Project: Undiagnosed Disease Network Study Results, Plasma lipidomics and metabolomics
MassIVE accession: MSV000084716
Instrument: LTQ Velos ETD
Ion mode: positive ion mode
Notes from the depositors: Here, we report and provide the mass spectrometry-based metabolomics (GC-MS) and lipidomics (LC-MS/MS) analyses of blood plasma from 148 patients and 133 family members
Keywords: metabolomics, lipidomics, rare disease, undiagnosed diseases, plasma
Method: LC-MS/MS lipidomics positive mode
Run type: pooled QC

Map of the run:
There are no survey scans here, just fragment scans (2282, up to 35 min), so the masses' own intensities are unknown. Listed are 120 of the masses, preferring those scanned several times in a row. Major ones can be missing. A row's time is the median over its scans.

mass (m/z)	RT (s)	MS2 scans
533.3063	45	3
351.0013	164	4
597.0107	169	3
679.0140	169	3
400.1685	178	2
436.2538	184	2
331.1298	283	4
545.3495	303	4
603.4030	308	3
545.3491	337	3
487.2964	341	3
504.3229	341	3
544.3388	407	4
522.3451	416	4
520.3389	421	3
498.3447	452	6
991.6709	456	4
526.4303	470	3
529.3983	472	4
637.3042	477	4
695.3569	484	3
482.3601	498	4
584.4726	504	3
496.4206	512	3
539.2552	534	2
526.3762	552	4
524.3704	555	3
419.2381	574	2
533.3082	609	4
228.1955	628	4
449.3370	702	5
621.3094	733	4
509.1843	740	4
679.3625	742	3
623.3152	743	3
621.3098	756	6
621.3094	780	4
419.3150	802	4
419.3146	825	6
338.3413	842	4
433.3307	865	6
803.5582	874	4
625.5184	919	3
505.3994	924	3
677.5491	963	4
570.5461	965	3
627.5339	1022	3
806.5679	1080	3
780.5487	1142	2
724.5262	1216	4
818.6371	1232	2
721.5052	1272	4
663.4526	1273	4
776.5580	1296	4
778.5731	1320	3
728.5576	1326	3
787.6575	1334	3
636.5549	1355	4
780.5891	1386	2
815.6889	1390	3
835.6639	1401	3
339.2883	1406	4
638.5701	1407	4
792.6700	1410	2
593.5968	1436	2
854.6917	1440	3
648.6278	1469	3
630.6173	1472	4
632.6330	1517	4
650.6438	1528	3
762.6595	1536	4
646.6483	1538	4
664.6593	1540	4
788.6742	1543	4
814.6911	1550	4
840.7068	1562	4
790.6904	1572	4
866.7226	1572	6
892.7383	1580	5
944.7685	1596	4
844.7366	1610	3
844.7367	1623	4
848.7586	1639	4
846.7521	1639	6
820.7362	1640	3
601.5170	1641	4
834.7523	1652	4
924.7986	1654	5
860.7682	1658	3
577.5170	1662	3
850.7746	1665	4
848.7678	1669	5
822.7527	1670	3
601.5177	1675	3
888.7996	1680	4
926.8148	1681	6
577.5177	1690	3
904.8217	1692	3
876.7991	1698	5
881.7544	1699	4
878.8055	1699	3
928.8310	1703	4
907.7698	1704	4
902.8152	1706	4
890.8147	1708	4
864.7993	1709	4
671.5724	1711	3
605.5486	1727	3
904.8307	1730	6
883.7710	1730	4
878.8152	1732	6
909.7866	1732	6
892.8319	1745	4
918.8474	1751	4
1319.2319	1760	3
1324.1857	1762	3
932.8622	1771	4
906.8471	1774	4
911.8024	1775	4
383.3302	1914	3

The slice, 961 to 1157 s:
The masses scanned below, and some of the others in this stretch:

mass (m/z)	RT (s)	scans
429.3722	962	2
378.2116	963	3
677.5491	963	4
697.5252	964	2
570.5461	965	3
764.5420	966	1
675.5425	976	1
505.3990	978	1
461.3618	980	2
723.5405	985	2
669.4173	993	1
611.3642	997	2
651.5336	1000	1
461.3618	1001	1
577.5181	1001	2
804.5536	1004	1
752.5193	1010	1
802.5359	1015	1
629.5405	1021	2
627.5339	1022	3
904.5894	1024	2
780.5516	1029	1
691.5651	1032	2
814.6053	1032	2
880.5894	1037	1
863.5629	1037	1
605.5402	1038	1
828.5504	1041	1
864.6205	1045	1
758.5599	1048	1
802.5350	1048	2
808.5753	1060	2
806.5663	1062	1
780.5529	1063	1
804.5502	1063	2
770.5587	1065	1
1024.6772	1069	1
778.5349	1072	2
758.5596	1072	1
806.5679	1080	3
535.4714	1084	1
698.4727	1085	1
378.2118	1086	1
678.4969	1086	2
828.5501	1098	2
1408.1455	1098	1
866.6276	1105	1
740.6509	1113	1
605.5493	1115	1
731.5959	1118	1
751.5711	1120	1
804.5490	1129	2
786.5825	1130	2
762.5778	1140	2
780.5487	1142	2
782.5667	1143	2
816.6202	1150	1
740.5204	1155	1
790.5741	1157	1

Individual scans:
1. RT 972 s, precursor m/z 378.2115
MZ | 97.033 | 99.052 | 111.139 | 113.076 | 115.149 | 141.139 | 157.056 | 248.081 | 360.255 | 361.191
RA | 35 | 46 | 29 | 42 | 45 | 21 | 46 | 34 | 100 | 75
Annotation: Ion formula probably C17H32NO8+. This scan alone may not settle the call.

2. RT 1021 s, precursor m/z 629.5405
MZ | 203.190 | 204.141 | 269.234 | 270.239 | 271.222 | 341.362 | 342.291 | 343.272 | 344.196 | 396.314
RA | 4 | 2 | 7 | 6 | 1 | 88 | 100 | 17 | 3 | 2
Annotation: Ion formula probably C41H71O4+. The selected precursor is its M+2 isotope peak.

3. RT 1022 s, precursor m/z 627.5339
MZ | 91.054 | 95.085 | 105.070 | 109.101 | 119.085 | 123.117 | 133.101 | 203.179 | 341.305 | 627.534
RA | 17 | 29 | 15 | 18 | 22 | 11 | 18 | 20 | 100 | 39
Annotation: Ion formula probably C41H71O4+.
Annotated peaks: 91.054 = C7H7+; 95.085 = C7H11+; 105.070 = C8H9+; 109.101 = C8H13+; 119.085 = C9H11+; 123.117 = C9H15+; 133.101 = C10H13+; 203.179 = C15H23+; 341.305 = C21H41O3+; 627.534 = C41H71O4+ precursor

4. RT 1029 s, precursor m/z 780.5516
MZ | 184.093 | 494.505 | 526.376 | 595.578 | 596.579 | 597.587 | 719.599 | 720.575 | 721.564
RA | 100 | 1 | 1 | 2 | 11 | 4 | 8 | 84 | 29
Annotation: Ion formula probably C44H79NO8P+. This scan alone may not settle the call.

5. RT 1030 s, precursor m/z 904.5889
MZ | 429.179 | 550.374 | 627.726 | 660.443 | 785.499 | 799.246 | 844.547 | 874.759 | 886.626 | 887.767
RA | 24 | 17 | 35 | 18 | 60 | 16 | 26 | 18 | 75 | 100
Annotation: Ion formula probably C47H87NO13P+.

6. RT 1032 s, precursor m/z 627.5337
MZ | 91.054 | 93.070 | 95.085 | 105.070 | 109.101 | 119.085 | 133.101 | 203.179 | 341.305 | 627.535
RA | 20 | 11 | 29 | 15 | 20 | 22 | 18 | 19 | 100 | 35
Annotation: Ion formula probably C41H71O4+.
Annotated peaks: 91.054 = C7H7+; 93.070 = C7H9+; 95.085 = C7H11+; 105.070 = C8H9+; 109.101 = C8H13+; 119.085 = C9H11+; 133.101 = C10H13+; 203.179 = C15H23+; 341.305 = C21H41O3+; 627.535 = C41H71O4+ precursor

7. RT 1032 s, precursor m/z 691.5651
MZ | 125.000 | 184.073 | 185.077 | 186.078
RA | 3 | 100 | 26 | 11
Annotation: Reads as inorganic or metal-containing ion. This scan alone may not settle the call. Confidence 0.63.

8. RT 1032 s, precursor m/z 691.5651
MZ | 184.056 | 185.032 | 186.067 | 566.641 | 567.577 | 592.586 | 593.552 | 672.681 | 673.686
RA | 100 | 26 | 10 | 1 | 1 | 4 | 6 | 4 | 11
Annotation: Reads as inorganic or metal-containing ion. This scan alone may not settle the call. Confidence 0.67.

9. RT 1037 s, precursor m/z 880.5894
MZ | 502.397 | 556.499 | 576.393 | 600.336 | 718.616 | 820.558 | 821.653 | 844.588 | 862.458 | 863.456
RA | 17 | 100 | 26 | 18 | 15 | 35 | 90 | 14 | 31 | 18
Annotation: Ion formula probably C45H87NO13P+. This scan alone may not settle the call.

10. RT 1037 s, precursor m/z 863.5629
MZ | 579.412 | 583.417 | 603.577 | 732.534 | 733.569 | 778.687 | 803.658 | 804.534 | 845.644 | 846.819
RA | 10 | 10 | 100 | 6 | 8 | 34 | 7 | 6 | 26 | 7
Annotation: Ion formula probably C45H84O13P+. This scan alone may not settle the call.

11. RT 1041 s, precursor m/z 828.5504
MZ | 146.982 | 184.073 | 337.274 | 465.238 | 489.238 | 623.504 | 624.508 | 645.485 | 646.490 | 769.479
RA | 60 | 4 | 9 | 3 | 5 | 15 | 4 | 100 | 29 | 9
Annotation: C46H80NNaO8P+; most likely C46H80NO8P as [M+Na]+. No structure assigned. Confidence 0.97. Class: Glycerophospholipids.
Annotated peaks: 146.982 = C2H5NaO4P+; 337.274 = C21H37O3+; 623.504 = C41H67O4+; 769.479 = C43H71NaO8P+ (loss of C3H9N)

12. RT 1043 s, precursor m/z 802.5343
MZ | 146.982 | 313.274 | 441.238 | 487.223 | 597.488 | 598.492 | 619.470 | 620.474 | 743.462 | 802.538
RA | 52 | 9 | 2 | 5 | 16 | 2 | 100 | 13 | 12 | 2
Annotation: C44H78NNaO8P+; most likely C44H78NO8P as [M+Na]+. No structure assigned. Confidence 0.99. Class: Glycerophospholipids.
Annotated peaks: 146.982 = C2H5NaO4P+; 313.274 = C19H37O3+; 487.223 = C25H37NaO6P+; 597.488 = C39H65O4+; 743.462 = C41H69NaO8P+ (loss of C3H9N); 802.538 = C44H78NNaO8P+ precursor

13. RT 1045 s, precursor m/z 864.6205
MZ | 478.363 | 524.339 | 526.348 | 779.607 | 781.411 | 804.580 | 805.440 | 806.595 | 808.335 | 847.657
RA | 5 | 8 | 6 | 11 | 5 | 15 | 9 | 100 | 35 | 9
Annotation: Ion formula probably C46H90NO11S+. This scan alone may not settle the call. Confidence 0.75.
Annotated peaks: 779.607 = C43H87O9S+ (loss of C3H3NO2)

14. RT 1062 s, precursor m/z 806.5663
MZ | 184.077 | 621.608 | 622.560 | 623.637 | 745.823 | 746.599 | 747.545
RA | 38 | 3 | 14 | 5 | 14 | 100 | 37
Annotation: Ion formula probably C46H81NO8P+. This scan alone may not settle the call.

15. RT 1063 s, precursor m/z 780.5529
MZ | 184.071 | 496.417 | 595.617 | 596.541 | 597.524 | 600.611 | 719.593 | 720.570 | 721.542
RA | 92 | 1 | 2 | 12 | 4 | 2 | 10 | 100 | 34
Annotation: C44H79NO8P+; most likely C44H78NO8P as [M+H]+. No structure assigned. Confidence 0.94. Class: Glycerophospholipids.
Annotated peaks: 596.541 = C40H70NO2+; 721.542 = C42H76NO6P+•

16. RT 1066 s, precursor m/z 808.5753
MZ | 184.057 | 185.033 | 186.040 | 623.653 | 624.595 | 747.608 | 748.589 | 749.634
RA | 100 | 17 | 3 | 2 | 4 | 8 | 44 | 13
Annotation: Ion formula probably C46H81NO8P+. The selected precursor is its M+2 isotope peak.

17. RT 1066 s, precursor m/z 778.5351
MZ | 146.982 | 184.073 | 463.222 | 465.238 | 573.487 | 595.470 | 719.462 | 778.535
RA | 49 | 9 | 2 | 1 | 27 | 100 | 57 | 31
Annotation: Ion formula probably C42H78NNaO8P+. Confidence 0.51. Class: Glycerophospholipids.
Annotated peaks: 146.982 = C2H5NaO4P+; 719.462 = C39H69NaO8P+ (loss of C3H9N); 778.535 = C42H78NNaO8P+ precursor

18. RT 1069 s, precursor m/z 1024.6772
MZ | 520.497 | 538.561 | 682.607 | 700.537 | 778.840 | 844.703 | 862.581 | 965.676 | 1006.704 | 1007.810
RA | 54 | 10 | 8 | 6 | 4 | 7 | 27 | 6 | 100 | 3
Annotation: Ion formula probably C52H98NO18+. This scan alone may not settle the call. Some main peaks are unassigned, so the spectrum may be mixed.

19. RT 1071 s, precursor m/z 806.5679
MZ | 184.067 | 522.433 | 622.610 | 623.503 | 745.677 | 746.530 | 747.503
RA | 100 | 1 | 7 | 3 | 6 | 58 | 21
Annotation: Ion formula probably C46H81NO8P+. This scan alone may not settle the call.

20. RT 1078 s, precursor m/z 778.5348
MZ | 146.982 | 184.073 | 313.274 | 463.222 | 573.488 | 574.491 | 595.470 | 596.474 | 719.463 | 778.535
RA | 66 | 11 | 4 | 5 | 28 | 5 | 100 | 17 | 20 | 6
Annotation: Ion formula probably C42H78NNaO8P+. Confidence 0.51. Class: Glycerophospholipids.
Annotated peaks: 146.982 = C2H5NaO4P+; 313.274 = C19H37O3+; 463.222 = C23H37NaO6P+; 573.488 = C37H65O4+; 719.463 = C39H69NaO8P+ (loss of C3H9N); 778.535 = C42H78NNaO8P+ precursor

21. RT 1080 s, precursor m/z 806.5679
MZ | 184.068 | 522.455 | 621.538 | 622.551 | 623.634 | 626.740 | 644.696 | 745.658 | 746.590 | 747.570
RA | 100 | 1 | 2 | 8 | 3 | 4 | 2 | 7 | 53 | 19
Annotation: Ion formula probably C46H81NO8P+. Some main peaks are unassigned, so the spectrum may be mixed.

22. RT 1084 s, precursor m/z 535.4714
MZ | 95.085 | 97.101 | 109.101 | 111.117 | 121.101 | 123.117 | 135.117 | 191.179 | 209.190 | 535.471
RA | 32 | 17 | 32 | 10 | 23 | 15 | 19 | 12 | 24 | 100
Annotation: The ion is C34H63O4+. Confidence 0.95. Class: Glycerolipids.
Annotated peaks: 95.085 = C7H11+; 97.101 = C7H13+; 109.101 = C8H13+; 111.117 = C8H15+; 121.101 = C9H13+; 123.117 = C9H15+; 135.117 = C10H15+; 191.179 = C14H23+; 209.190 = C14H25O+; 535.471 = C34H63O4+ precursor

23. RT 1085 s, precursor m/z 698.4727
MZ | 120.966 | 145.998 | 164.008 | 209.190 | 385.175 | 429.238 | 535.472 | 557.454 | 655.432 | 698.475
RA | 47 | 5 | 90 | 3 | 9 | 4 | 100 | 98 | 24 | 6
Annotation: C36H70NNaO8P+; most likely C36H70NO8P as [M+Na]+. No structure assigned. Confidence 0.99. Class: Glycerophospholipids.
Annotated peaks: 145.998 = C2H6NNaO3P+; 164.008 = C2H8NNaO4P+; 385.175 = C17H31NaO6P+; 535.472 = C34H63O4+; 557.454 = C34H62NaO4+; 655.432 = C34H65NaO8P+ (loss of C2H5N); 698.475 = C36H70NNaO8P+ precursor

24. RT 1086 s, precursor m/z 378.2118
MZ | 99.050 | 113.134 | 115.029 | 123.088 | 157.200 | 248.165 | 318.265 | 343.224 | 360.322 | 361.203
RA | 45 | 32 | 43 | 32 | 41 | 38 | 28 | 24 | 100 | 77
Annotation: No confident formula. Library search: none.

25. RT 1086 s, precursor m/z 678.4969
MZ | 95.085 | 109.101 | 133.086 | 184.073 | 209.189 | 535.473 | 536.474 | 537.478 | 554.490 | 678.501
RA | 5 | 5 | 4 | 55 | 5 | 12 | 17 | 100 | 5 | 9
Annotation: Ion formula probably C36H71NO8P+. The selected precursor is its M+2 isotope peak. Confidence 0.68.

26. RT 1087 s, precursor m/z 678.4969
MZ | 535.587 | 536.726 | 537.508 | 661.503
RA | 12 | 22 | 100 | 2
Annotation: Reads as inorganic or metal-containing ion. Confidence 0.80.

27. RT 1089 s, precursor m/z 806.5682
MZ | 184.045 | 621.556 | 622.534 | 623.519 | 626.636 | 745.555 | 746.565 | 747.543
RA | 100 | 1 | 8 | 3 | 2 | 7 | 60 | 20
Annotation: Ion formula probably C46H81NO8P+.

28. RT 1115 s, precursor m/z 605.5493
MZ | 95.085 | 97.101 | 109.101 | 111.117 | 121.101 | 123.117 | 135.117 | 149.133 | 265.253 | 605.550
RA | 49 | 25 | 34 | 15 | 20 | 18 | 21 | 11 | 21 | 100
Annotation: C39H73O4+; most likely C39H74O5 as [M+H-H2O]+. No structure assigned. Confidence 0.95. Class: Glycerolipids.
Annotated peaks: 95.085 = C7H11+; 97.101 = C7H13+; 109.101 = C8H13+; 111.117 = C8H15+; 121.101 = C9H13+; 123.117 = C9H15+; 135.117 = C10H15+; 149.133 = C11H17+; 265.253 = C18H33O+; 605.550 = C39H73O4+ precursor

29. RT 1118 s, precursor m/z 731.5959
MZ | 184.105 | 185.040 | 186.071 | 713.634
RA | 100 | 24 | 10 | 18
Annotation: Ion formula probably C41H82N2O6P+. The selected precursor is its M+2 isotope peak.

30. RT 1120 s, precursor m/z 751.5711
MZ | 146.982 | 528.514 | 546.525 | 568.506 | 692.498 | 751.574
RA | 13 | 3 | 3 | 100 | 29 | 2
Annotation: [M+Na]+ of SM 36:2;O2, C41H81N2O6P. Confidence 0.99.
Annotated peaks: 146.982 = C2H5NaO4P+; 692.498 = C38H72NNaO6P+ (loss of C3H9N); 751.574 = C41H81N2NaO6P+ precursor

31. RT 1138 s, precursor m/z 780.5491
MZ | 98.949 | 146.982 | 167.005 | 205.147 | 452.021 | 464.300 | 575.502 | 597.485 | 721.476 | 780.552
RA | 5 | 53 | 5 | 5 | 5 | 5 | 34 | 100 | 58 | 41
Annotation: C42H80NNaO8P+; most likely C42H80NO8P as [M+Na]+. No structure assigned. Confidence 0.82. Class: Glycerophospholipids.
Annotated peaks: 146.982 = C2H5NaO4P+; 721.476 = C39H71NaO8P+ (loss of C3H9N); 780.552 = C42H80NNaO8P+ precursor

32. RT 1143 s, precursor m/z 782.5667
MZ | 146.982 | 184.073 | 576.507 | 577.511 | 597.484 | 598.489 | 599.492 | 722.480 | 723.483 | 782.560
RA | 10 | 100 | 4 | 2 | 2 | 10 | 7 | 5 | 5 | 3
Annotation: The ion is C42H82NNaO8P+. Confidence 0.97. Class: Glycerophospholipids.
Annotated peaks: 146.982 = C2H5NaO4P+; 782.560 = C42H82NNaO8P+ precursor

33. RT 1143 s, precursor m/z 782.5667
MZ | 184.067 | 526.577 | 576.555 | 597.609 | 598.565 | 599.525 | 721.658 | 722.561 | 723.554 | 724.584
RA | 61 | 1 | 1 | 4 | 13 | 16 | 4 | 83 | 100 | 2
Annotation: C44H81NO8P+; most likely C44H80NO8P as [M+H]+. No structure assigned. Confidence 0.82. Class: Glycerophospholipids.
Annotated peaks: 598.565 = C41H74O2+•; 722.561 = C43H79O6P+•; 723.554 = C42H78NO6P+•

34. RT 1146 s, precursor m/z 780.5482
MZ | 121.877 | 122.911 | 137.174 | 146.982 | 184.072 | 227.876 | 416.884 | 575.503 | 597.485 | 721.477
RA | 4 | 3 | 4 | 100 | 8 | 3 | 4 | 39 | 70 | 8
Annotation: C42H80NNaO8P+; most likely C42H80NO8P as [M+Na]+. No structure assigned. Confidence 0.82. Class: Glycerophospholipids.
Annotated peaks: 146.982 = C2H5NaO4P+; 721.477 = C39H71NaO8P+ (loss of C3H9N)

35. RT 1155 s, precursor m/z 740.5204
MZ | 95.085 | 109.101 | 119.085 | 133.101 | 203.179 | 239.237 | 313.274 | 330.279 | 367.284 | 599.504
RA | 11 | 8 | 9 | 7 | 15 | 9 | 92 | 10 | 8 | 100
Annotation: Lipid: PE 36:4 (C41H74NO8P, [M+H]+).
Annotated peaks: 95.085 = C7H11+; 109.101 = C8H13+; 119.085 = C9H11+; 133.101 = C10H13+; 203.179 = C15H23+; 239.237 = C16H31O+; 313.274 = C19H37O3+; 330.279 = C22H36NO+; 367.284 = C22H39O4+; 599.504 = C39H67O4+

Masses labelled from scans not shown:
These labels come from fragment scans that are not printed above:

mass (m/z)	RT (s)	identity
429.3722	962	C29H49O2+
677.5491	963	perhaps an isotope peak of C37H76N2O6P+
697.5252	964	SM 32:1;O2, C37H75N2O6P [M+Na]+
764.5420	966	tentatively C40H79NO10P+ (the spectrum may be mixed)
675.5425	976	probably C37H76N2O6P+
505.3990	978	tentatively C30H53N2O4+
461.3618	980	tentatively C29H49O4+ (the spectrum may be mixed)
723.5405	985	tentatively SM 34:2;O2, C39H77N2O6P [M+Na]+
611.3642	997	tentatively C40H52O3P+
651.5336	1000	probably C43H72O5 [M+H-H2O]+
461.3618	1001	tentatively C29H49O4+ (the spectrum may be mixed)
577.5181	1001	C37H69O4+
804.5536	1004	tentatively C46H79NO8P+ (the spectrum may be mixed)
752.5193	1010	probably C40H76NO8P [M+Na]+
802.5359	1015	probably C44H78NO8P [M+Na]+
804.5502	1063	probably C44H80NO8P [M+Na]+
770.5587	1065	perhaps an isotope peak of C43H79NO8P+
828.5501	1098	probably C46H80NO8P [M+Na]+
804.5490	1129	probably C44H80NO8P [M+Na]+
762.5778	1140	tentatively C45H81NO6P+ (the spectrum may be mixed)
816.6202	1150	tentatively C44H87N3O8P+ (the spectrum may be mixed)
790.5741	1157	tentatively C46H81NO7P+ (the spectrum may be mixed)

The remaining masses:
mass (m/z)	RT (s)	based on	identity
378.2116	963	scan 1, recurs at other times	tentatively C17H32NO8+ (perhaps background, or a peak's tail)
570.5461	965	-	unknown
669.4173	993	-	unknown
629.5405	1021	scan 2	perhaps an isotope peak of C41H71O4+
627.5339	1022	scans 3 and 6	tentatively C41H71O4+
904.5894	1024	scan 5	tentatively C47H87NO13P+
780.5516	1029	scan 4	tentatively C44H79NO8P+
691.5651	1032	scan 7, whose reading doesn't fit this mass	unknown
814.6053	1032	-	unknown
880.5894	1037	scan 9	tentatively C45H87NO13P+
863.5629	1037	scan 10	tentatively C45H84O13P+
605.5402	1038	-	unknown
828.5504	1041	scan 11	probably C46H80NO8P [M+Na]+
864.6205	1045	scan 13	tentatively C46H90NO11S+
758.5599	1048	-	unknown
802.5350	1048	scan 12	probably C44H78NO8P [M+Na]+
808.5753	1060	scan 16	perhaps an isotope peak of C46H81NO8P+
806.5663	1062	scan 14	tentatively C46H81NO8P+
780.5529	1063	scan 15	probably C44H78NO8P [M+H]+
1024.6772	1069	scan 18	tentatively C52H98NO18+ (the spectrum may be mixed)
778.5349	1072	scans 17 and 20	tentatively C42H78NNaO8P+
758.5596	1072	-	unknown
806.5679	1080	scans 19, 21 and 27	tentatively C46H81NO8P+
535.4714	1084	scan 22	C34H63O4+
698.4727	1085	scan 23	probably C36H70NO8P [M+Na]+
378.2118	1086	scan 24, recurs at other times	unknown (perhaps background, or a peak's tail)
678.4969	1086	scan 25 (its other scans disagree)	perhaps an isotope peak of C36H71NO8P+
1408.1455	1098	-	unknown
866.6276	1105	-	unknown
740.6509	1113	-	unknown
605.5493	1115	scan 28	probably C39H74O5 [M+H-H2O]+
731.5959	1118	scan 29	perhaps an isotope peak of C41H82N2O6P+
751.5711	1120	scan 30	SM 36:2;O2, C41H81N2O6P [M+Na]+
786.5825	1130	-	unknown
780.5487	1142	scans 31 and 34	probably C42H80NO8P [M+Na]+
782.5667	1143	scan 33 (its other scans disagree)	probably C44H80NO8P [M+H]+
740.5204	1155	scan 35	PE 36:4, C41H74NO8P [M+H]+